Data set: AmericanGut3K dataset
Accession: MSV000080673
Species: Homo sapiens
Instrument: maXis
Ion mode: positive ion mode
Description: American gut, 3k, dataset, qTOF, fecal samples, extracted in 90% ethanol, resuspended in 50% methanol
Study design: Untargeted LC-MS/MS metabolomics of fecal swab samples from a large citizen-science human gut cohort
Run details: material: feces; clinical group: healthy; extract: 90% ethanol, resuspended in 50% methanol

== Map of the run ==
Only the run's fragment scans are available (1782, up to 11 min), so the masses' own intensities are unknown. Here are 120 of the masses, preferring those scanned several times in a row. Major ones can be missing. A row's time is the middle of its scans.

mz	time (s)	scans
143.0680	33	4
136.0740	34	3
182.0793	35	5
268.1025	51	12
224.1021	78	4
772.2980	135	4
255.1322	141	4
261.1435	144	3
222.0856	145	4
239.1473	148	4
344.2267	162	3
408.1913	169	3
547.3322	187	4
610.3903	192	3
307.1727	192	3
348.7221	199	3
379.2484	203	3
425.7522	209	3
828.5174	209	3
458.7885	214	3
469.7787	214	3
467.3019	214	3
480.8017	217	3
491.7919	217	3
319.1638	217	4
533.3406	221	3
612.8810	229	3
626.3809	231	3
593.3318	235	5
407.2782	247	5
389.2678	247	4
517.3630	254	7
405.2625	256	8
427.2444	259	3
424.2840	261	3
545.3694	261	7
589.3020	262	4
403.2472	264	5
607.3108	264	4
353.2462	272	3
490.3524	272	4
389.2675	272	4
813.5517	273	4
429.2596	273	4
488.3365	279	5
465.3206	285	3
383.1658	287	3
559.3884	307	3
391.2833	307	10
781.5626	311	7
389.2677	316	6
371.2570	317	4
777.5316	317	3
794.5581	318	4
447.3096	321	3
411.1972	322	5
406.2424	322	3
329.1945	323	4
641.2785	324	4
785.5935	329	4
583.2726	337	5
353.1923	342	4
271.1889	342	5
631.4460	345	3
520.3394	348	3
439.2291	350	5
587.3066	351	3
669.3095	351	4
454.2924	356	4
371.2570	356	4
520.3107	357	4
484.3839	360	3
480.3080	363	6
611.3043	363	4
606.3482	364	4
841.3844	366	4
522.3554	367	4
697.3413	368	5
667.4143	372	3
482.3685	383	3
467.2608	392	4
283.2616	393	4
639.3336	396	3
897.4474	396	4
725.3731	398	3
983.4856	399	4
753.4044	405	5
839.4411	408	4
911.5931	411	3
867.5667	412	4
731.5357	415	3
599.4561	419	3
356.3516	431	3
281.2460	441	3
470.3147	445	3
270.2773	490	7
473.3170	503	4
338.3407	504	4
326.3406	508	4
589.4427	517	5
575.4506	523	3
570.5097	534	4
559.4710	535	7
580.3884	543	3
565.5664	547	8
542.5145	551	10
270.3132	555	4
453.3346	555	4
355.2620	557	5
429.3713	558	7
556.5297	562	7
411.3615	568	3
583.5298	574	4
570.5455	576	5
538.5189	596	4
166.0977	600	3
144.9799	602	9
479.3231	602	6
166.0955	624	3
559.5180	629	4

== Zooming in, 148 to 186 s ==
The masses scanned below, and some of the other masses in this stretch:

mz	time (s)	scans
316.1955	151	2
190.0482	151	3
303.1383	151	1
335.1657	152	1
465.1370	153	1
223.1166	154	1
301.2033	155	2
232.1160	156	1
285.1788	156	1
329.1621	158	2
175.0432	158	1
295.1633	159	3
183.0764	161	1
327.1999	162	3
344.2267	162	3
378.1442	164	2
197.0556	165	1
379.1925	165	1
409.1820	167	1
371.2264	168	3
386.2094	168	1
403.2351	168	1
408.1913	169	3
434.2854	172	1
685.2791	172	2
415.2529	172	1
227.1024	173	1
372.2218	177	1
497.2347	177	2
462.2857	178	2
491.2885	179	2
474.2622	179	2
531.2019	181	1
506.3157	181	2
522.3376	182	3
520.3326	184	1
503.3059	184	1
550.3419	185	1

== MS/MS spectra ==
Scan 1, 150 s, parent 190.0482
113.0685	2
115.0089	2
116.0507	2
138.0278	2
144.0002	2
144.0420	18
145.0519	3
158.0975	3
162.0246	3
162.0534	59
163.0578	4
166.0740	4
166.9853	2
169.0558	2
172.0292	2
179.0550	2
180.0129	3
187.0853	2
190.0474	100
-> [M+H]+ of C10H7NO3; best candidate, uncertain: Kynurenic acid, O=C(O)c1cc(=O)c2ccccc2[nH]1. A better scan would help confirm this. (p = 0.58).
Possible structures for C10H7NO3 [M+H]+ (probability): Kynurenic acid, O=C(O)c1cc(=O)c2ccccc2[nH]1: 58%; 8-hydroxy-2-quinolinecarboxylic acid, O=C(O)c1ccc2cccc(O)c2n1: 4%; none of these: 38%
Peak assignments: 190.0474 C10H8NO3+ precursor; 162.0534 C9H8NO2+ (loss of CO); 144.0420 C9H6NO+ (loss of CH2O2)

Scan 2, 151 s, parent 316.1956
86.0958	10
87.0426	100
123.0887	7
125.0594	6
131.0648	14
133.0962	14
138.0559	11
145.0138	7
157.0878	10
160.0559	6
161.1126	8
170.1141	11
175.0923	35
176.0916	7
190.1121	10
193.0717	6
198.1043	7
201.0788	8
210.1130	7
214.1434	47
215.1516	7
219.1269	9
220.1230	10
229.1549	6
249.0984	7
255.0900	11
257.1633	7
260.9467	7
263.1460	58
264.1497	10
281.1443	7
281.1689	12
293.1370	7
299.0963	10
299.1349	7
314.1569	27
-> Low-mass fragments fit 87.0426 C4H7O2+, 86.0958 C5H12N+. No confident formula. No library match.

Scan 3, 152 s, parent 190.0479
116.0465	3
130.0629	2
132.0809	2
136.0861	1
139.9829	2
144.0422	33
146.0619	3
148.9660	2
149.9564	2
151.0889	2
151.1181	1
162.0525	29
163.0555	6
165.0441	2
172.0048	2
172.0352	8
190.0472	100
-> Best ion formula, uncertain: C10H8NO3+. A better scan would help confirm this. (p = 0.68).
Possible structures for C10H7NO3 [M+H]+ (probability): Kynurenic acid, O=C(O)c1cc(=O)c2ccccc2[nH]1: 36%; 8-hydroxy-2-quinolinecarboxylic acid, O=C(O)c1ccc2cccc(O)c2n1: 7%; none of these: 57%
Peak assignments: 190.0472 C10H8NO3+ precursor; 162.0525 C9H8NO2+ (loss of CO); 144.0422 C9H6NO+ (loss of CH2O2)

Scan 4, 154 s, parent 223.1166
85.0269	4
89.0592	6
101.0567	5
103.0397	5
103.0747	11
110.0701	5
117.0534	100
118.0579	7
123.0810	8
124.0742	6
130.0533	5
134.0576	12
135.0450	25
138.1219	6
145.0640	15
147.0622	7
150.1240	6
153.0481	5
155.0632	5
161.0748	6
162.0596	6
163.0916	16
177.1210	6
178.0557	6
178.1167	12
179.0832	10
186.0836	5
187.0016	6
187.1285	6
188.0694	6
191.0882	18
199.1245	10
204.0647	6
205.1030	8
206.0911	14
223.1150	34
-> Precursor loses CH4O to 191.0882. Candidate ion formulas, none certain: C9H19O6+, score 0.73; C8H16N4NaO2+, score 0.17; C10H15N4O2+, score 0.10. The first would be C9H18O6 as [M+H]+. Assuming C9H19O6+: peaks explained: 191.0882 C8H15O5+, 123.0810 C8H11O+, 117.0534 C5H9O3+, 103.0747 C5H11O2+, 103.0397 C4H7O3+, 89.0592 C4H9O2+, 85.0269 C4H5O2+. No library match.

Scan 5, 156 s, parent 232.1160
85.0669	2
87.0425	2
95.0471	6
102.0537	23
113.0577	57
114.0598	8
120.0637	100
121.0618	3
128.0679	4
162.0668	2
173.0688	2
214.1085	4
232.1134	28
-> Likely formula C10H17NO5 ([M+H]+, ion C10H18NO5+). (p = 0.92).
Possible structures for C10H17NO5 [M+H]+ (probability): CC(=CC(=O)N(O)CCCC(=O)O)CCO (in silico): 21%; none of these: 79%
Peak assignments: 232.1134 C10H18NO5+ precursor; 120.0637 C4H10NO3+; 113.0577 C6H9O2+; 102.0537 C4H8NO2+; 95.0471 C6H7O+

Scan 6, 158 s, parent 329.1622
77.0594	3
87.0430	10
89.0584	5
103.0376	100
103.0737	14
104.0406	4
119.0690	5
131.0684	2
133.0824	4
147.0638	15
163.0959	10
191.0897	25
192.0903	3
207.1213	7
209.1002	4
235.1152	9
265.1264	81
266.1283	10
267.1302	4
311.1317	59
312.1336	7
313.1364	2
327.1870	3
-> Low-mass fragments fit 119.0690 C5H11O3+, 103.0376 C4H7O3+, 87.0430 C4H7O2+. No confident formula. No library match.

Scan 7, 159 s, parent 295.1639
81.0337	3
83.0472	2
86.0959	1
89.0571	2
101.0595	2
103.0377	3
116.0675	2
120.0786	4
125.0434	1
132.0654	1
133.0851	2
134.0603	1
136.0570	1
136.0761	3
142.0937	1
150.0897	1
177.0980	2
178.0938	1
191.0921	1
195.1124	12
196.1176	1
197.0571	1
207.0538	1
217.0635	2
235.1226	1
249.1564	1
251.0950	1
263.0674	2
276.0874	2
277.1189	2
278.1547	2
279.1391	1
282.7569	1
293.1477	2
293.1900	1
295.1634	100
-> Likely H-Tyr-Leu-OH, CC(C)CC(NC(=O)C(N)Cc1ccc(O)cc1)C(=O)O or a close isomer (C15H22N2O4, [M+H]+). A better scan would help confirm this. (p = 0.76).
Possible structures for C15H22N2O4 [M+H]+ (probability): H-Tyr-Leu-OH, CC(C)CC(NC(=O)C(N)Cc1ccc(O)cc1)C(=O)O: 29%; H-Tyr-Ile-OH, CCC(C)C(NC(=O)C(N)Cc1ccc(O)cc1)C(=O)O: 7%; none of these: 64%
Peak assignments: 295.1634 C15H23N2O4+ precursor; 249.1564 C14H21N2O2+ (loss of CH2O2); 195.1124 C10H15N2O2+; 150.0897 C9H12NO+; 136.0761 C8H10NO+; 134.0603 C8H8NO+; 132.0654 C5H10NO3+; 120.0786 C8H10N+; 103.0377 C4H7O3+; 101.0595 C5H9O2+; 86.0959 C5H12N+; 83.0472 C5H7O+; 81.0337 C5H5O+

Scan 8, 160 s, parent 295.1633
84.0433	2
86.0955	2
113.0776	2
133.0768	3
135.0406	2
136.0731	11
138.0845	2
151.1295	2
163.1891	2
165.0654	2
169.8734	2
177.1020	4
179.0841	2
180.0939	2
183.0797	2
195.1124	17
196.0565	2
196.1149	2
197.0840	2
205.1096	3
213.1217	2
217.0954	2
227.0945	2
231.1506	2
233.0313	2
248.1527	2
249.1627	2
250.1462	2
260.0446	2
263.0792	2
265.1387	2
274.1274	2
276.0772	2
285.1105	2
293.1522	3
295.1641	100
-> Best ion formula, uncertain: C15H23N2O4+. A better scan would help confirm this. (p = 0.54).
Possible structures for C15H22N2O4 [M+H]+ (probability): H-Tyr-Leu-OH, CC(C)CC(NC(=O)C(N)Cc1ccc(O)cc1)C(=O)O: 18%; H-Tyr-Ile-OH, CCC(C)C(NC(=O)C(N)Cc1ccc(O)cc1)C(=O)O: 4%; none of these: 78%
Peak assignments: 295.1641 C15H23N2O4+ precursor; 217.0954 C12H13N2O2+; 213.1217 C10H17N2O3+ (loss of C5H6O); 195.1124 C10H15N2O2+; 183.0797 C13H11O+; 179.0841 C14H11+; 177.1020 C10H13N2O+; 165.0654 C8H9N2O2+; 136.0731 C8H10NO+; 86.0955 C5H12N+; 84.0433 C4H6NO+

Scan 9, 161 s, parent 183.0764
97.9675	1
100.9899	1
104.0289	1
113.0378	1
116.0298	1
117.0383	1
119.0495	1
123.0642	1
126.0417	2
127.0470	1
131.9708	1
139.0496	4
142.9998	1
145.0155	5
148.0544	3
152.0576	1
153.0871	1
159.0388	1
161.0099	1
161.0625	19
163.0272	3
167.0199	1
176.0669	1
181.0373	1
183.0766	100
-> Best ion formula, uncertain: C11H12NaO+. Another ion of the same compound would help confirm this.

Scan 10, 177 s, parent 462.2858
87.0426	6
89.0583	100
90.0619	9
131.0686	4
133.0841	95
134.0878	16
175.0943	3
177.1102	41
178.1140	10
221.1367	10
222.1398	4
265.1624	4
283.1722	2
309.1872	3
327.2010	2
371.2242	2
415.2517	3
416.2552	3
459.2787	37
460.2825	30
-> Best ion formula, uncertain: C19H44NO11+. A better scan would help confirm this. (p = 0.70).
Possible structures for C19H40O11 [M+NH4]+ (probability): OCCOCCOCCOCCOCCOCCOCCOCCOCCOCO: 18%; none of these: 82%
Peak assignments: 221.1367 C10H21O5+; 177.1102 C8H17O4+; 133.0841 C6H13O3+; 131.0686 C6H11O3+; 89.0583 C4H9O2+; 87.0426 C4H7O2+

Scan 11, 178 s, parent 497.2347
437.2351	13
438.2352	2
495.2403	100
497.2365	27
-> Best ion formula, uncertain: C20H42KO11+. Another ion of the same compound would help confirm this. Much of the strong signal is not assigned to this ion.

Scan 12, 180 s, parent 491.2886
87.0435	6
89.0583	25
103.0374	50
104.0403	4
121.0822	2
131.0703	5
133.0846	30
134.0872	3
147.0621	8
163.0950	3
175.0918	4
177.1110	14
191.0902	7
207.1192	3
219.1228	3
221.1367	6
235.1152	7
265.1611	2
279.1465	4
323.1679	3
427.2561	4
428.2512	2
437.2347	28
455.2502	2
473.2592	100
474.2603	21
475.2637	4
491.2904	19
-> Best ion formula, uncertain: C28H44O5P+. The call may need more than this one scan. Much of the strong signal is not assigned to this ion.

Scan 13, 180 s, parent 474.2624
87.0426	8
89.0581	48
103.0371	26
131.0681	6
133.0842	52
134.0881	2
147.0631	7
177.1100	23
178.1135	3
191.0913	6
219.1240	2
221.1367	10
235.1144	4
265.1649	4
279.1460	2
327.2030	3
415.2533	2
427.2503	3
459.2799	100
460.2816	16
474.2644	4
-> Low-mass fragments fit 103.0371 C4H7O3+, 89.0581 C4H9O2+, 87.0426 C4H7O2+. Possible markers: 89.0581 (polyethylene glycol unit). No confident formula. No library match.

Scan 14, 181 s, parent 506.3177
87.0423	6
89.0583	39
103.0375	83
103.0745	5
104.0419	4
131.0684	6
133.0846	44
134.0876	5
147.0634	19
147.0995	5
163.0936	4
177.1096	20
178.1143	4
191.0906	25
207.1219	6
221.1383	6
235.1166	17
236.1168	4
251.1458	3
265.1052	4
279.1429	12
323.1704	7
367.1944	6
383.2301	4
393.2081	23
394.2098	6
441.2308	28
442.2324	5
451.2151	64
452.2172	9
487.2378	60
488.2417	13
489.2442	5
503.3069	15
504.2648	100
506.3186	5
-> Likely formula C21H44O12 ([M+NH4]+, ion C21H48NO12+). Much of the strong signal is not assigned to this ion.

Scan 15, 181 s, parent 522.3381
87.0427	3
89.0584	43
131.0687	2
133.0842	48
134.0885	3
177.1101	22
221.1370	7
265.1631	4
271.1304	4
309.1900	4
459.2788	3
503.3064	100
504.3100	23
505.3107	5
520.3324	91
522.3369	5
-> [M+NH4]+ of C22H46O12, probably undecaethylene glycol, OCCOCCOCCOCCOCCOCCOCCOCCOCCOCCOCCO. What was isolated is the M+2 isotope of that ion. (p = 0.73)

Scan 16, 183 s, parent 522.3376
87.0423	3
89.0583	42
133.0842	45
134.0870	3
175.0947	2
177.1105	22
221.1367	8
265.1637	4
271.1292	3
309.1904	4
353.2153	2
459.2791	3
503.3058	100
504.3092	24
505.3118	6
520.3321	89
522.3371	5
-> [M+NH4]+ of C22H46O12, probably undecaethylene glycol, OCCOCCOCCOCCOCCOCCOCCOCCOCCOCCOCCO. What was isolated is the M+2 isotope of that ion. (p = 0.72)

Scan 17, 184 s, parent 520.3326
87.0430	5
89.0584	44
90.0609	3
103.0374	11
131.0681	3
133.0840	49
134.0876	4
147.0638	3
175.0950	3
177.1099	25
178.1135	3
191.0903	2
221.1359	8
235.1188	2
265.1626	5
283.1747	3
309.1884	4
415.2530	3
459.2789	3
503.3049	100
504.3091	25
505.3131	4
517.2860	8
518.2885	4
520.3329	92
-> [M+NH4]+ of C22H46O12, probably undecaethylene glycol, OCCOCCOCCOCCOCCOCCOCCOCCOCCOCCOCCO. (p = 0.86). Likely class: Organooxygen compounds.
Possible structures for C22H46O12 [M+NH4]+ (probability): undecaethylene glycol, OCCOCCOCCOCCOCCOCCOCCOCCOCCOCCOCCO: 86%; none of these: 14%
Peak assignments: 520.3329 C22H50NO12+ precursor; 503.3049 C22H47O12+ (loss of NH3); 265.1626 C12H25O6+ from *CCOCCOCCOCCOCCOCCO; 221.1359 C10H21O5+ from *CCOCCOCCOCCOCCO; 177.1099 C8H17O4+ from *CCOCCOCCOCCO; 133.0840 C6H13O3+ from *CCOCCOCCO; 103.0374 C4H7O3+; 89.0584 C4H9O2+ from *CCOCCO; 87.0430 C4H7O2+

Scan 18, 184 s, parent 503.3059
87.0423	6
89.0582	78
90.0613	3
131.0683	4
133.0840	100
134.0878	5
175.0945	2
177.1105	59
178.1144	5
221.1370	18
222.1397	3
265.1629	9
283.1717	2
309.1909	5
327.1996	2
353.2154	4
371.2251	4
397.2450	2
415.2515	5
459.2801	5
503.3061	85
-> Appears at about the same time as scan 17, and the two masses fit one molecule, C22H46O12, as [M+NH4]+ there and [M+H]+ here. Putatively undecaethylene glycol (C22H46O12, [M+H]+): OCCOCCOCCOCCOCCOCCOCCOCCOCCOCCOCCO No standard was run, so an isomer is possible.
Peak assignments: 503.3061 C22H47O12+ precursor; 327.1996 C14H31O8+ from *OCCOCCOCCOCCOCCOCCOCCO; 283.1717 C12H27O7+ from *OCCOCCOCCOCCOCCOCCO; 265.1629 C12H25O6+ from *CCOCCOCCOCCOCCOCCO; 221.1370 C10H21O5+ from *CCOCCOCCOCCOCCO; 177.1105 C8H17O4+ from *CCOCCOCCOCCO; 175.0945 C8H15O4+; 133.0840 C6H13O3+ from *CCOCCOCCO; 131.0683 C6H11O3+; 89.0582 C4H9O2+ from *CCOCCO; 87.0423 C4H7O2+

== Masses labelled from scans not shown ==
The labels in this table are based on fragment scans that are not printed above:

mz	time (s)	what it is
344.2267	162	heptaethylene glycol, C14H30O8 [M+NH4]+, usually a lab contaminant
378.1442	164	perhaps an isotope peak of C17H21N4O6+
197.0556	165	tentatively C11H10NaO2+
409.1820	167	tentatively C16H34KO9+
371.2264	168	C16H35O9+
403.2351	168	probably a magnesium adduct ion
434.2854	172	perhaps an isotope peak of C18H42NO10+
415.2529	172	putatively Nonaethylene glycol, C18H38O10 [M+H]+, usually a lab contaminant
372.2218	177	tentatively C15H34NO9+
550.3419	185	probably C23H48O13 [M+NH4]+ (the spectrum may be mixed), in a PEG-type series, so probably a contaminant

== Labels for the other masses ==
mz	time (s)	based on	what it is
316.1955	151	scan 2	no label
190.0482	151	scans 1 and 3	tentatively Kynurenic acid, C10H7NO3 [M+H]+
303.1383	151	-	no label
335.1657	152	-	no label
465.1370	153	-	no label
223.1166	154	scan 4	no label
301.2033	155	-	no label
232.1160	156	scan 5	probably C10H17NO5 [M+H]+
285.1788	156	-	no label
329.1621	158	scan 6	no label
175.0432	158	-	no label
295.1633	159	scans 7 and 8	likely H-Tyr-Leu-OH or an isomer, C15H22N2O4 [M+H]+
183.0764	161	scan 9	tentatively C11H12NaO+
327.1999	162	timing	probably [M+H]+ of the molecule that gives 344.2267 (heptaethylene glycol), usually a lab contaminant
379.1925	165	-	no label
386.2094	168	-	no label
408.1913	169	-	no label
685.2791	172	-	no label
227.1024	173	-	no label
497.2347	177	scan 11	tentatively C20H42KO11+ (the spectrum may be mixed)
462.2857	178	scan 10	tentatively C19H44NO11+
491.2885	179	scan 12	tentatively C28H44O5P+ (the spectrum may be mixed)
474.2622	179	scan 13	no label
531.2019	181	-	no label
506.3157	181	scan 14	probably C21H44O12 [M+NH4]+ (the spectrum may be mixed), in a PEG-type series, so probably a contaminant
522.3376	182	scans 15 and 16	perhaps an isotope peak of C22H50NO12+
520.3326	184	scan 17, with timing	probably [M+NH4]+ of the molecule that gives 503.3059 (putatively undecaethylene glycol), usually a lab contaminant
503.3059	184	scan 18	putatively undecaethylene glycol, C22H46O12 [M+H]+, usually a lab contaminant

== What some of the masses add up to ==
- At 162 s, 2 masses probably come from one molecule, heptaethylene glycol (C14H30O8), usually a lab contaminant: 344.2267 [M+NH4]+ and 327.1999 [M+H]+.
- At 184 s, 2 masses probably come from one molecule, putatively undecaethylene glycol (C22H46O12), usually a lab contaminant: 503.3059 [M+H]+ and 520.3326 [M+NH4]+.